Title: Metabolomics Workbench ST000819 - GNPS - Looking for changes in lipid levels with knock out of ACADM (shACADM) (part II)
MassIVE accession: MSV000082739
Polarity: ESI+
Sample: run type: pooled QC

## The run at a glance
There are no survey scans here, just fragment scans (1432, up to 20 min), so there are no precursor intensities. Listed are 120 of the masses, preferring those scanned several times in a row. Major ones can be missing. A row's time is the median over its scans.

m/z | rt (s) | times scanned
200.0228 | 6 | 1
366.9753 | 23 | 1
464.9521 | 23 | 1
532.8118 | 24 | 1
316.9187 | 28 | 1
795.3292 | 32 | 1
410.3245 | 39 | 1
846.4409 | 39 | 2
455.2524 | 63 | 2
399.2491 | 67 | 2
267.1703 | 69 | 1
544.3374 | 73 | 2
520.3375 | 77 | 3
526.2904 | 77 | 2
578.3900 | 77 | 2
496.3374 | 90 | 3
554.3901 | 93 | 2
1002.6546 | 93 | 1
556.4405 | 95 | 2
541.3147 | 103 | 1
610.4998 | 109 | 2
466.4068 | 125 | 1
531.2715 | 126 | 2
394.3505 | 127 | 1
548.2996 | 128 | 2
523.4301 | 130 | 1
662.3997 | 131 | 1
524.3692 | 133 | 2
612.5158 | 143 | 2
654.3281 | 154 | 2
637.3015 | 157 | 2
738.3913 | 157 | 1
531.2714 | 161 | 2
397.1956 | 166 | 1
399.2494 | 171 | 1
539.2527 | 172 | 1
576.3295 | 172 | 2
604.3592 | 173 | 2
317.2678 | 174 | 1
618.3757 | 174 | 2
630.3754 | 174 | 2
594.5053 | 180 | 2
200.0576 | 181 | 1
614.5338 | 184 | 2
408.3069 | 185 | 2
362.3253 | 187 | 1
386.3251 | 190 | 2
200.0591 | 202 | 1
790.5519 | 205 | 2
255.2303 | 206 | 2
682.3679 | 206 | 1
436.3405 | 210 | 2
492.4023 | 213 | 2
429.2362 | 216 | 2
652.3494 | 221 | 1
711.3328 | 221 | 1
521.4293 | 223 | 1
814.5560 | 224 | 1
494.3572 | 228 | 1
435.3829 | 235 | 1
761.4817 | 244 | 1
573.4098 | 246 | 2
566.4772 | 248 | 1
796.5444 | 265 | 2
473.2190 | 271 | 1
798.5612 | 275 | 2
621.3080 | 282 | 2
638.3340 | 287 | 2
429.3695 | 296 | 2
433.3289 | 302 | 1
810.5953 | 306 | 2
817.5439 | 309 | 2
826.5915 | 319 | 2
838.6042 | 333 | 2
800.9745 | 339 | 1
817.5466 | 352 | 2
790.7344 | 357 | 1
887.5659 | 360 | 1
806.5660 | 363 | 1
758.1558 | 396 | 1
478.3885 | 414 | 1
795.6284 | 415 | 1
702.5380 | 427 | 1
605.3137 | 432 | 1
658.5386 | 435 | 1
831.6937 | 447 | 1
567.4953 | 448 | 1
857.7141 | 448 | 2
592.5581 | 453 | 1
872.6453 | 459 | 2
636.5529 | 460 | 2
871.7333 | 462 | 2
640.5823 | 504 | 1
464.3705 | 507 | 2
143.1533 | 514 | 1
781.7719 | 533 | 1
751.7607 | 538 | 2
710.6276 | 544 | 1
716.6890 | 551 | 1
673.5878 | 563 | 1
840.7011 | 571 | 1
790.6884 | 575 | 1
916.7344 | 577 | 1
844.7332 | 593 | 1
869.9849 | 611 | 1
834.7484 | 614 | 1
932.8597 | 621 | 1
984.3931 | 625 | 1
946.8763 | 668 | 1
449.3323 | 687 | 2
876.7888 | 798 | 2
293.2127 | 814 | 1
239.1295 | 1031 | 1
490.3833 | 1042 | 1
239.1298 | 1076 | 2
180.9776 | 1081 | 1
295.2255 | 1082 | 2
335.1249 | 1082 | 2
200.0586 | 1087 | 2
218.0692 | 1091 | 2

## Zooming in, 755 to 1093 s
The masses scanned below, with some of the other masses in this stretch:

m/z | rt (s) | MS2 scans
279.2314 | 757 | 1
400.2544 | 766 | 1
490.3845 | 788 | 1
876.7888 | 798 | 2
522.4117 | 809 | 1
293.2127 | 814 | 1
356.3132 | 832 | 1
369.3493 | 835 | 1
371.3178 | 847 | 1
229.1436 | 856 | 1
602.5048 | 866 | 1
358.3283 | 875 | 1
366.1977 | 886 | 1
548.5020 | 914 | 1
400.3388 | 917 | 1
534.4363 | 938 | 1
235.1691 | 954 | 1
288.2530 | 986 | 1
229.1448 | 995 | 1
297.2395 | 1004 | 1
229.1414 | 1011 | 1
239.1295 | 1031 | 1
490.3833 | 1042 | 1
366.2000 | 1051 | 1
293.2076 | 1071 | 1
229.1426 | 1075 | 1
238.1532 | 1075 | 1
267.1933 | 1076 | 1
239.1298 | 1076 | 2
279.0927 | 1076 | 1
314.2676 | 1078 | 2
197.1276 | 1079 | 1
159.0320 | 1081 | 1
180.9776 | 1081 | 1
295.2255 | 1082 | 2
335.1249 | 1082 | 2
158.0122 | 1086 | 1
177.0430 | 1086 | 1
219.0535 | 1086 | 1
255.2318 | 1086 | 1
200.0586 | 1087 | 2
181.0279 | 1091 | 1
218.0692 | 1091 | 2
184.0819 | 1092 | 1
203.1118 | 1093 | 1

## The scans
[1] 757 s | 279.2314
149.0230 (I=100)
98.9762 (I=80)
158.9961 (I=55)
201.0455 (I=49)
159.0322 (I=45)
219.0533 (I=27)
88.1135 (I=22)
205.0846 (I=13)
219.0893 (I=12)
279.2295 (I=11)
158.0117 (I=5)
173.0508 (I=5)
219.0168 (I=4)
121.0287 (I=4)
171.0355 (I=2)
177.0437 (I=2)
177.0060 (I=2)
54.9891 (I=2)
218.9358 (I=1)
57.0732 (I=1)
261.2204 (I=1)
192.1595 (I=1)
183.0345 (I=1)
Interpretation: Tentative composition C18H31O2+. The call may need more than this one scan. Some main peaks are unassigned, so the spectrum may be mixed.

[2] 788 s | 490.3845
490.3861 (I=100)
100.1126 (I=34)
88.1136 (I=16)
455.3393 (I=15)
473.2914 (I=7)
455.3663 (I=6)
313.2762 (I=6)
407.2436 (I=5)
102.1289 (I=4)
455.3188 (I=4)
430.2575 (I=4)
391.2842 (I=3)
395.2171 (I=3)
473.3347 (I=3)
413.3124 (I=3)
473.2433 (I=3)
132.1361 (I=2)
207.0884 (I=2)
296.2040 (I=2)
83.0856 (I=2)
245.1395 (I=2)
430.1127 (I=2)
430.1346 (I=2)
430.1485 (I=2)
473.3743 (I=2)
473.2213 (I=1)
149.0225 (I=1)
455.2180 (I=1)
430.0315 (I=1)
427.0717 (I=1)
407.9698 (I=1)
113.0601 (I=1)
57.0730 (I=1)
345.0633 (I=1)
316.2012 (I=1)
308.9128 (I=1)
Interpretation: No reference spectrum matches. No confident formula. Low-mass fragments fit 102.1289 C6H16N+, 100.1126 C6H14N+, 83.0856 C6H11+.

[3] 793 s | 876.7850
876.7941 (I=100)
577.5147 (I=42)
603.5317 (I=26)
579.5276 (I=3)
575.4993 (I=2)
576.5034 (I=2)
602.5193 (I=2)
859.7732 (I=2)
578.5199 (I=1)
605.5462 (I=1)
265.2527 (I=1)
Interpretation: Tentative composition C55H104NO6+.

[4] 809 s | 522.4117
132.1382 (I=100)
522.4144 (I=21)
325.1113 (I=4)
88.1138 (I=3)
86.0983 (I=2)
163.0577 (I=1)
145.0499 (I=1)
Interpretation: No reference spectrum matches. Tentative formulas, best first: C31H56NO5+, score 0.43. Low-mass fragments fit 132.1382 C7H18NO+.

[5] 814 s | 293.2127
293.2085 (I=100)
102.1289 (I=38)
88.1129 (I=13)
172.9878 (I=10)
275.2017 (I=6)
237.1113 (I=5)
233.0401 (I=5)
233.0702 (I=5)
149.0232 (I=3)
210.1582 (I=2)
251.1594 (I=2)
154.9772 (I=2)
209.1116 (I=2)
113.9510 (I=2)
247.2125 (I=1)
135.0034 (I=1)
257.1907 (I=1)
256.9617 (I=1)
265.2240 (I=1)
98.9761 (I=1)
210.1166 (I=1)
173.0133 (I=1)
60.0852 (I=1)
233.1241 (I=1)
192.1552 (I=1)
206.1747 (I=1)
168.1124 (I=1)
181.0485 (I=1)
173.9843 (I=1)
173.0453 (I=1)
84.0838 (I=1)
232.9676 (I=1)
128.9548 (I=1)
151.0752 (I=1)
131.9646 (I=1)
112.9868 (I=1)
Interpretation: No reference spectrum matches. No confident formula. Low-mass fragments fit 102.1289 C6H16N+, 88.1129 C5H14N+.

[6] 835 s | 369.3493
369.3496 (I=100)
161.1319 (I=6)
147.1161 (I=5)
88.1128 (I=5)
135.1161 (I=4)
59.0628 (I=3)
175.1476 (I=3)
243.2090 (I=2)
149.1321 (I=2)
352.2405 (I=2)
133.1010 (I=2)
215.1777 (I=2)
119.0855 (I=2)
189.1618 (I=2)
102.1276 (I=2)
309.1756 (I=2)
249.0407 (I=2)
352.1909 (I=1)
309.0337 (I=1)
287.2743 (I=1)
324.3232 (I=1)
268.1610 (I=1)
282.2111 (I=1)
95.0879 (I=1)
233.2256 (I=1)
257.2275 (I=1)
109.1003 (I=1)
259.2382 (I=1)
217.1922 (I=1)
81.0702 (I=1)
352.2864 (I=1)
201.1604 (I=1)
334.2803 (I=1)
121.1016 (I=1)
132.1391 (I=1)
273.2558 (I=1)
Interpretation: Tentative composition C27H45+. Confidence 0.80.
Fragment ions:
- 81.0702: C6H9+
- 109.1003: C8H13+
- 119.0855: C9H11+
- 121.1016: C9H13+
- 133.1010: C10H13+
- 135.1161: C10H15+
- 147.1161: C11H15+
- 149.1321: C11H17+
- 161.1319: C12H17+
- 175.1476: C13H19+
- 215.1777: C16H23+
- 233.2256: C17H29+
- 243.2090: C18H27+
- 257.2275: C19H29+
- 273.2558: C20H33+ (C7H12 lost)
- 287.2743: C21H35+ (C6H10 lost)
- 369.3496: C27H45+ (precursor)

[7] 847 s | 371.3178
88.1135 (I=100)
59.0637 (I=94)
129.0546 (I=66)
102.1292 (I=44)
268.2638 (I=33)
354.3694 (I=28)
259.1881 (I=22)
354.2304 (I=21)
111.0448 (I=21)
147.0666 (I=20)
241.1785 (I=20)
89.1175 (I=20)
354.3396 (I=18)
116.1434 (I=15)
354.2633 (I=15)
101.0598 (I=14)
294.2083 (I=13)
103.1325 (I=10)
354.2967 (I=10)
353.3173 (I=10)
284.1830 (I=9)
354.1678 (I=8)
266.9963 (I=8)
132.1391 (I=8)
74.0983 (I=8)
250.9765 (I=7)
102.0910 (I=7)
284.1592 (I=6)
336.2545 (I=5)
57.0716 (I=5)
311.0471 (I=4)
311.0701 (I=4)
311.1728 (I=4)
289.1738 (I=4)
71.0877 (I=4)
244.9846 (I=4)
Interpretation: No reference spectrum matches. No confident formula. Low-mass fragments fit 132.1391 C7H18NO+, 116.1434 C7H18N+, 111.0448 C6H7O2+.

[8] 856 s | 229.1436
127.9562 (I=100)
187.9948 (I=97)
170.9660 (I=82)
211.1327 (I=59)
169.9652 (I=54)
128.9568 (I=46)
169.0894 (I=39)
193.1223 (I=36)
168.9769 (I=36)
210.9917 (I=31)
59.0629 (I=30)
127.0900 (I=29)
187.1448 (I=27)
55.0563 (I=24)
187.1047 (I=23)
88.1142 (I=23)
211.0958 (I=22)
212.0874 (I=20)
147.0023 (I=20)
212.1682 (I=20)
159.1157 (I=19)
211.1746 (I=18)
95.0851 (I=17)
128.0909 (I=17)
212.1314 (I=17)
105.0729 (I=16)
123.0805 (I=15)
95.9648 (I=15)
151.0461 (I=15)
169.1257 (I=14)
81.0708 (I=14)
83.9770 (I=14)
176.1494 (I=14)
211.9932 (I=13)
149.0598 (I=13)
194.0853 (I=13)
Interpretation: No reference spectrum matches. No confident formula. Low-mass fragments fit 95.0851 C7H11+, 81.0708 C6H9+.

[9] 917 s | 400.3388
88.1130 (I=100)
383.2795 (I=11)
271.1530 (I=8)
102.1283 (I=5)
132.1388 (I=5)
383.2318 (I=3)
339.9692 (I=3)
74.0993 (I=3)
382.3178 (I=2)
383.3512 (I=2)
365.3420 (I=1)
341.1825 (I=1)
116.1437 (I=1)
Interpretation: Tentative composition C23H46NO4+. Confidence 0.77.
Fragment ions:
- 88.1130: C5H14N+
- 102.1283: C6H16N+
- 132.1388: C7H18NO+

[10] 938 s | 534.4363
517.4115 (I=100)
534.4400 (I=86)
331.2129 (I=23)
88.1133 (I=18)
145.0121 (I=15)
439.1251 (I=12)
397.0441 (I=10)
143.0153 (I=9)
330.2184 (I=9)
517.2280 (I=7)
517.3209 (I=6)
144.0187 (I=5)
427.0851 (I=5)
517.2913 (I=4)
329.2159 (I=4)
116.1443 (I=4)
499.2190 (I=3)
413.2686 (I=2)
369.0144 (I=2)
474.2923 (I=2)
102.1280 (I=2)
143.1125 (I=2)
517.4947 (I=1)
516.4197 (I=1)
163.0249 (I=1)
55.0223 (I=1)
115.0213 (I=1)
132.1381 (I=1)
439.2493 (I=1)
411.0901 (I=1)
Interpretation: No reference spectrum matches. Tentative formulas, best first: C29H60NO7+, score 0.17. Losses from the precursor: NH3 to 517.4115.

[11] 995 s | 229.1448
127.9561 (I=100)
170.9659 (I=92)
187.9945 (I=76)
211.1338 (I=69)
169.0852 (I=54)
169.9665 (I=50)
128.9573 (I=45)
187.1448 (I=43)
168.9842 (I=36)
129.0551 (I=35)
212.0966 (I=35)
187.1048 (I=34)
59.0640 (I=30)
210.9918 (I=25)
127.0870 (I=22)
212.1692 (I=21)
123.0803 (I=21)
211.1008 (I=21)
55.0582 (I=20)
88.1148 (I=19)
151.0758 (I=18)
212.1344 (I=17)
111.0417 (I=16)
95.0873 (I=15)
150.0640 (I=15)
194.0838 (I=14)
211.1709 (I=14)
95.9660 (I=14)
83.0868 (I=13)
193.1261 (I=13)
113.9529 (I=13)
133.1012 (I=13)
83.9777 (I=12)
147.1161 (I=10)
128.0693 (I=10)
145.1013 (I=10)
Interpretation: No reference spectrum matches. No confident formula. Losses from the precursor: C6H10O4 to 83.0868. Low-mass fragments fit 129.0551 C6H9O3+.

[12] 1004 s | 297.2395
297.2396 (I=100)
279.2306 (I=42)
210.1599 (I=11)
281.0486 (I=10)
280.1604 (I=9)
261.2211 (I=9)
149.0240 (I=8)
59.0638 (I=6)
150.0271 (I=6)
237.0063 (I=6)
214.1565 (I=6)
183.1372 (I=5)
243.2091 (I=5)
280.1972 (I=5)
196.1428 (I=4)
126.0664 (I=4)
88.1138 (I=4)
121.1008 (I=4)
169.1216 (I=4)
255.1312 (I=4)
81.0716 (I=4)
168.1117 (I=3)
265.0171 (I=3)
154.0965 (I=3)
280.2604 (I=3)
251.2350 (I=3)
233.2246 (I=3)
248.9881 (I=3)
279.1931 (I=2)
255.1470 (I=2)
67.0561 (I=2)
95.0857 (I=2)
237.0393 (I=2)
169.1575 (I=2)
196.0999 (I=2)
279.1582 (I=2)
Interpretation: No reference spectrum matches. Tentative formulas, best first: C18H33O3+, score 0.92. Top candidate: [M+H]+ of C18H32O3. If C18H33O3+: assigned product ions: 279.2306 C18H31O2+, 261.2211 C18H29O+, 251.2350 C17H31O+, 243.2091 C18H27+, 233.2246 C17H29+, 183.1372 C11H19O2+, 169.1575 C11H21O+, 169.1216 C10H17O2+, 121.1008 C9H13+, 95.0857 C7H11+. Losses from the precursor: H2O to 279.2306, 2 H2O to 261.2211, 3 H2O to 243.2091.

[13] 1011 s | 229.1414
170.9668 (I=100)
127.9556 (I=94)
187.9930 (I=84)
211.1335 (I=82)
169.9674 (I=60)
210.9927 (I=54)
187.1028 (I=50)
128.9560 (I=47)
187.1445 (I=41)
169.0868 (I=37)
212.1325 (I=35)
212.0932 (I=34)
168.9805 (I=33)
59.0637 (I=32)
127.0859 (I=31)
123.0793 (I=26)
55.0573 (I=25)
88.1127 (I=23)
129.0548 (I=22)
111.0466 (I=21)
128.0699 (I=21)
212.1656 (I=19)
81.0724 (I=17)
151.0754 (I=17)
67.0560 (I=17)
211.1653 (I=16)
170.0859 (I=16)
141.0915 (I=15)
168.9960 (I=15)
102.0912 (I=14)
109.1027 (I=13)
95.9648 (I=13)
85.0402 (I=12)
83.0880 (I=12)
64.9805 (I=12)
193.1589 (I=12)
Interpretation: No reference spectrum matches. No confident formula. Low-mass fragments fit 88.1127 C5H14N+.

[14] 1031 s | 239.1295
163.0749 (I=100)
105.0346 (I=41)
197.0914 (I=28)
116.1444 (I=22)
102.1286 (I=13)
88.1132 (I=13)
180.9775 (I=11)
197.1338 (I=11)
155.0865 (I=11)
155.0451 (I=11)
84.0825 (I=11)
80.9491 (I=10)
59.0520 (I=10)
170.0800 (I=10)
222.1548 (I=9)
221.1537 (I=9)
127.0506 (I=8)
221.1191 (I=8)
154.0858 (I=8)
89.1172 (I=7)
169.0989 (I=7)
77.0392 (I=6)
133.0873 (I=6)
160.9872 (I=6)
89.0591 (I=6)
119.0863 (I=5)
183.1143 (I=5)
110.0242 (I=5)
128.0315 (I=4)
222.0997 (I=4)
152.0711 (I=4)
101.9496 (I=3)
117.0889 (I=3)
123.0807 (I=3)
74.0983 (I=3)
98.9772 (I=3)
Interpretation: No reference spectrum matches. No confident formula. Low-mass fragments fit 102.1286 C6H16N+, 89.0591 C4H9O2+, 88.1132 C5H14N+, 77.0392 C6H5+.

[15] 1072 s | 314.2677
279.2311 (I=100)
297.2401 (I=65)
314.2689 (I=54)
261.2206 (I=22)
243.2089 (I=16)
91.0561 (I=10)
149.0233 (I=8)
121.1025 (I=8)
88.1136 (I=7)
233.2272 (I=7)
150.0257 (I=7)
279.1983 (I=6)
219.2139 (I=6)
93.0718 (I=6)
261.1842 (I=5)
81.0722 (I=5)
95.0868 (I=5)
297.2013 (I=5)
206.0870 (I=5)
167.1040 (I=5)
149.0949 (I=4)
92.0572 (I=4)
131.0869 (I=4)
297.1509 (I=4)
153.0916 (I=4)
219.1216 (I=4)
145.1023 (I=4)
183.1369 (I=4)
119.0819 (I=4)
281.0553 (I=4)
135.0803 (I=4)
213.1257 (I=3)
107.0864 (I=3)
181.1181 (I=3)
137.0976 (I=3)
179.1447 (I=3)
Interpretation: C18H36NO3+; most likely C18H32O3 as [M+NH4]+. No structure assigned. Confidence 0.84.
Fragment ions:
- 149.0949: C10H13O+
- 153.0916: C9H13O2+
- 183.1369: C11H19O2+
- 233.2272: C17H29+
- 243.2089: C18H27+
- 261.2206: C18H29O+ (2 H2O + NH3 lost)
- 279.2311: C18H31O2+ (H2O + NH3 lost)
- 297.2401: C18H33O3+ (NH3 lost)
- 314.2689: C18H36NO3+ (precursor)

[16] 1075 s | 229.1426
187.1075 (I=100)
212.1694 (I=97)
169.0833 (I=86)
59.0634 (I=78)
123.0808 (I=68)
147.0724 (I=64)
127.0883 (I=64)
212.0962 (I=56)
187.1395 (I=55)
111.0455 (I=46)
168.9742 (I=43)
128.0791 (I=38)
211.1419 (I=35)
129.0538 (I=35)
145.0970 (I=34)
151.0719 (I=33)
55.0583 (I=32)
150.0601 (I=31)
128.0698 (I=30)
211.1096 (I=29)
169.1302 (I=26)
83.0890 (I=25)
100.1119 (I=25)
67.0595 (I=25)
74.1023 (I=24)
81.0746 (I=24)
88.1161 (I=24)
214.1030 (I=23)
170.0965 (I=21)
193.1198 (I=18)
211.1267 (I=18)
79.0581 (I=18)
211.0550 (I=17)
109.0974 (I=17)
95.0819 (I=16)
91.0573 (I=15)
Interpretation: Tentative composition C12H21O4+. The call may need more than this one scan.

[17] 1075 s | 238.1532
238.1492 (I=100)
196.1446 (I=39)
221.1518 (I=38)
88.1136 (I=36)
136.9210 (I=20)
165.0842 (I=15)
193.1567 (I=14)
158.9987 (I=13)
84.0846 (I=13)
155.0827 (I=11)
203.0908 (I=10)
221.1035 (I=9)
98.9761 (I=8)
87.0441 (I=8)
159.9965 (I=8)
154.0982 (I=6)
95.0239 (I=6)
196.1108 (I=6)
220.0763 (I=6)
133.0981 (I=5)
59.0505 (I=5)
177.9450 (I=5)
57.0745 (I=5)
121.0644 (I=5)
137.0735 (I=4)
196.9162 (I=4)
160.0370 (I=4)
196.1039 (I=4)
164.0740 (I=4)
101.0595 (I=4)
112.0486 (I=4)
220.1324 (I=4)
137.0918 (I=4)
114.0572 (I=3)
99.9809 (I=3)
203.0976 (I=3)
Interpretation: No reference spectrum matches. No confident formula. Losses from the precursor: C2H2O to 196.1446. Low-mass fragments fit 87.0441 C4H7O2+.

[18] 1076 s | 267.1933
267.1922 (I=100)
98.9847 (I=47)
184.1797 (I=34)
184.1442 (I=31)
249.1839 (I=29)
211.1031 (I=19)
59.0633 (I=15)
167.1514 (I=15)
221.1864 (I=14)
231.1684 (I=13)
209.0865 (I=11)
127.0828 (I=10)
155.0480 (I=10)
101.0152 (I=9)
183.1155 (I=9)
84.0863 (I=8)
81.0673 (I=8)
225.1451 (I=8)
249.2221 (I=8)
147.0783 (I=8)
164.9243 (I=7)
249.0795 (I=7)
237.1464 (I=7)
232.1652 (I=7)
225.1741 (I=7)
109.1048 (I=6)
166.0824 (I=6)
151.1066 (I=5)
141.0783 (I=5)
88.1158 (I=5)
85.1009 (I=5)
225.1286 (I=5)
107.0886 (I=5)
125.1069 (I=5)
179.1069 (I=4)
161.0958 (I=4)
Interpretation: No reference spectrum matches. No confident formula. Losses from the precursor: H2O to 249.1839. Low-mass fragments fit 85.1009 C6H13+.

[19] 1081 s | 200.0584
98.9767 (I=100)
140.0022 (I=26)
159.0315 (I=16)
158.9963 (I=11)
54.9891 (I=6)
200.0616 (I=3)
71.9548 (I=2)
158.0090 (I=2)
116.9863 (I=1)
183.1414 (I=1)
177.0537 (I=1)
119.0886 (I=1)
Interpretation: Reads as calcium adduct ion (CaC7H14NO3+). Confidence 0.58.

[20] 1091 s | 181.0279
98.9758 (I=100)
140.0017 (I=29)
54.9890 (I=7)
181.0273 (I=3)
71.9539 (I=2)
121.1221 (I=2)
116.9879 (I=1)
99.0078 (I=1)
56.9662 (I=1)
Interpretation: Reads as calcium adduct ion (CaC6H9N2O2+). Confidence 0.89.

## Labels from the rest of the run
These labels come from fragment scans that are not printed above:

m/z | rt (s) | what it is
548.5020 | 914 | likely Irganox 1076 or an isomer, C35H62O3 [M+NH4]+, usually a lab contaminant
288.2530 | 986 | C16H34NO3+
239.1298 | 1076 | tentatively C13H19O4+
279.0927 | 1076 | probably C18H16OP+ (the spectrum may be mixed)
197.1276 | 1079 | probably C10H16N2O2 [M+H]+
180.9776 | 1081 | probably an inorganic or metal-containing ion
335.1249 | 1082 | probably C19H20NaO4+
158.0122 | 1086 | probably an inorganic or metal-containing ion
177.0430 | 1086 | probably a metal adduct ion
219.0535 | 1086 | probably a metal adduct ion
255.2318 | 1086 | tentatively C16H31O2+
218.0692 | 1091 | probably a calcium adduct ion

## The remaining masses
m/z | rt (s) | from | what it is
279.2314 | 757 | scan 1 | tentatively C18H31O2+ (the spectrum may be mixed)
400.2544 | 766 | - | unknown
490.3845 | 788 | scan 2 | unknown
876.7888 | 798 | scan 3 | perhaps an isotope peak of C55H104NO6+
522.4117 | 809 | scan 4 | unknown
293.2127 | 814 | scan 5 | unknown
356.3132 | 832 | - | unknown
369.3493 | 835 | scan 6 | tentatively C27H45+
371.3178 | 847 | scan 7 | unknown
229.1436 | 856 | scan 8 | unknown
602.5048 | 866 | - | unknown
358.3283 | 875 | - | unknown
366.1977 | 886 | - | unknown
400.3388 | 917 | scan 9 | tentatively C23H46NO4+
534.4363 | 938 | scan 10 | unknown
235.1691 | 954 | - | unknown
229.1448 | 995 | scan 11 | unknown
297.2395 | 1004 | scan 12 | unknown
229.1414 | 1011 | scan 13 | unknown
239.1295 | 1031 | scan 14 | unknown
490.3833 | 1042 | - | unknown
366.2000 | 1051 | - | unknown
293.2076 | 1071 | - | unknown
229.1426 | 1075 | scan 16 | tentatively C12H21O4+
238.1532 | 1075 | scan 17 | unknown
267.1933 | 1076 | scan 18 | unknown
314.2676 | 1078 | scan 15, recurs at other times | probably C18H32O3 [M+NH4]+ (perhaps background, or a peak's tail)
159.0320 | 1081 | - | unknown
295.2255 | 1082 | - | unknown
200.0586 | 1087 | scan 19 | probably a calcium adduct ion
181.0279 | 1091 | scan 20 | probably a calcium adduct ion
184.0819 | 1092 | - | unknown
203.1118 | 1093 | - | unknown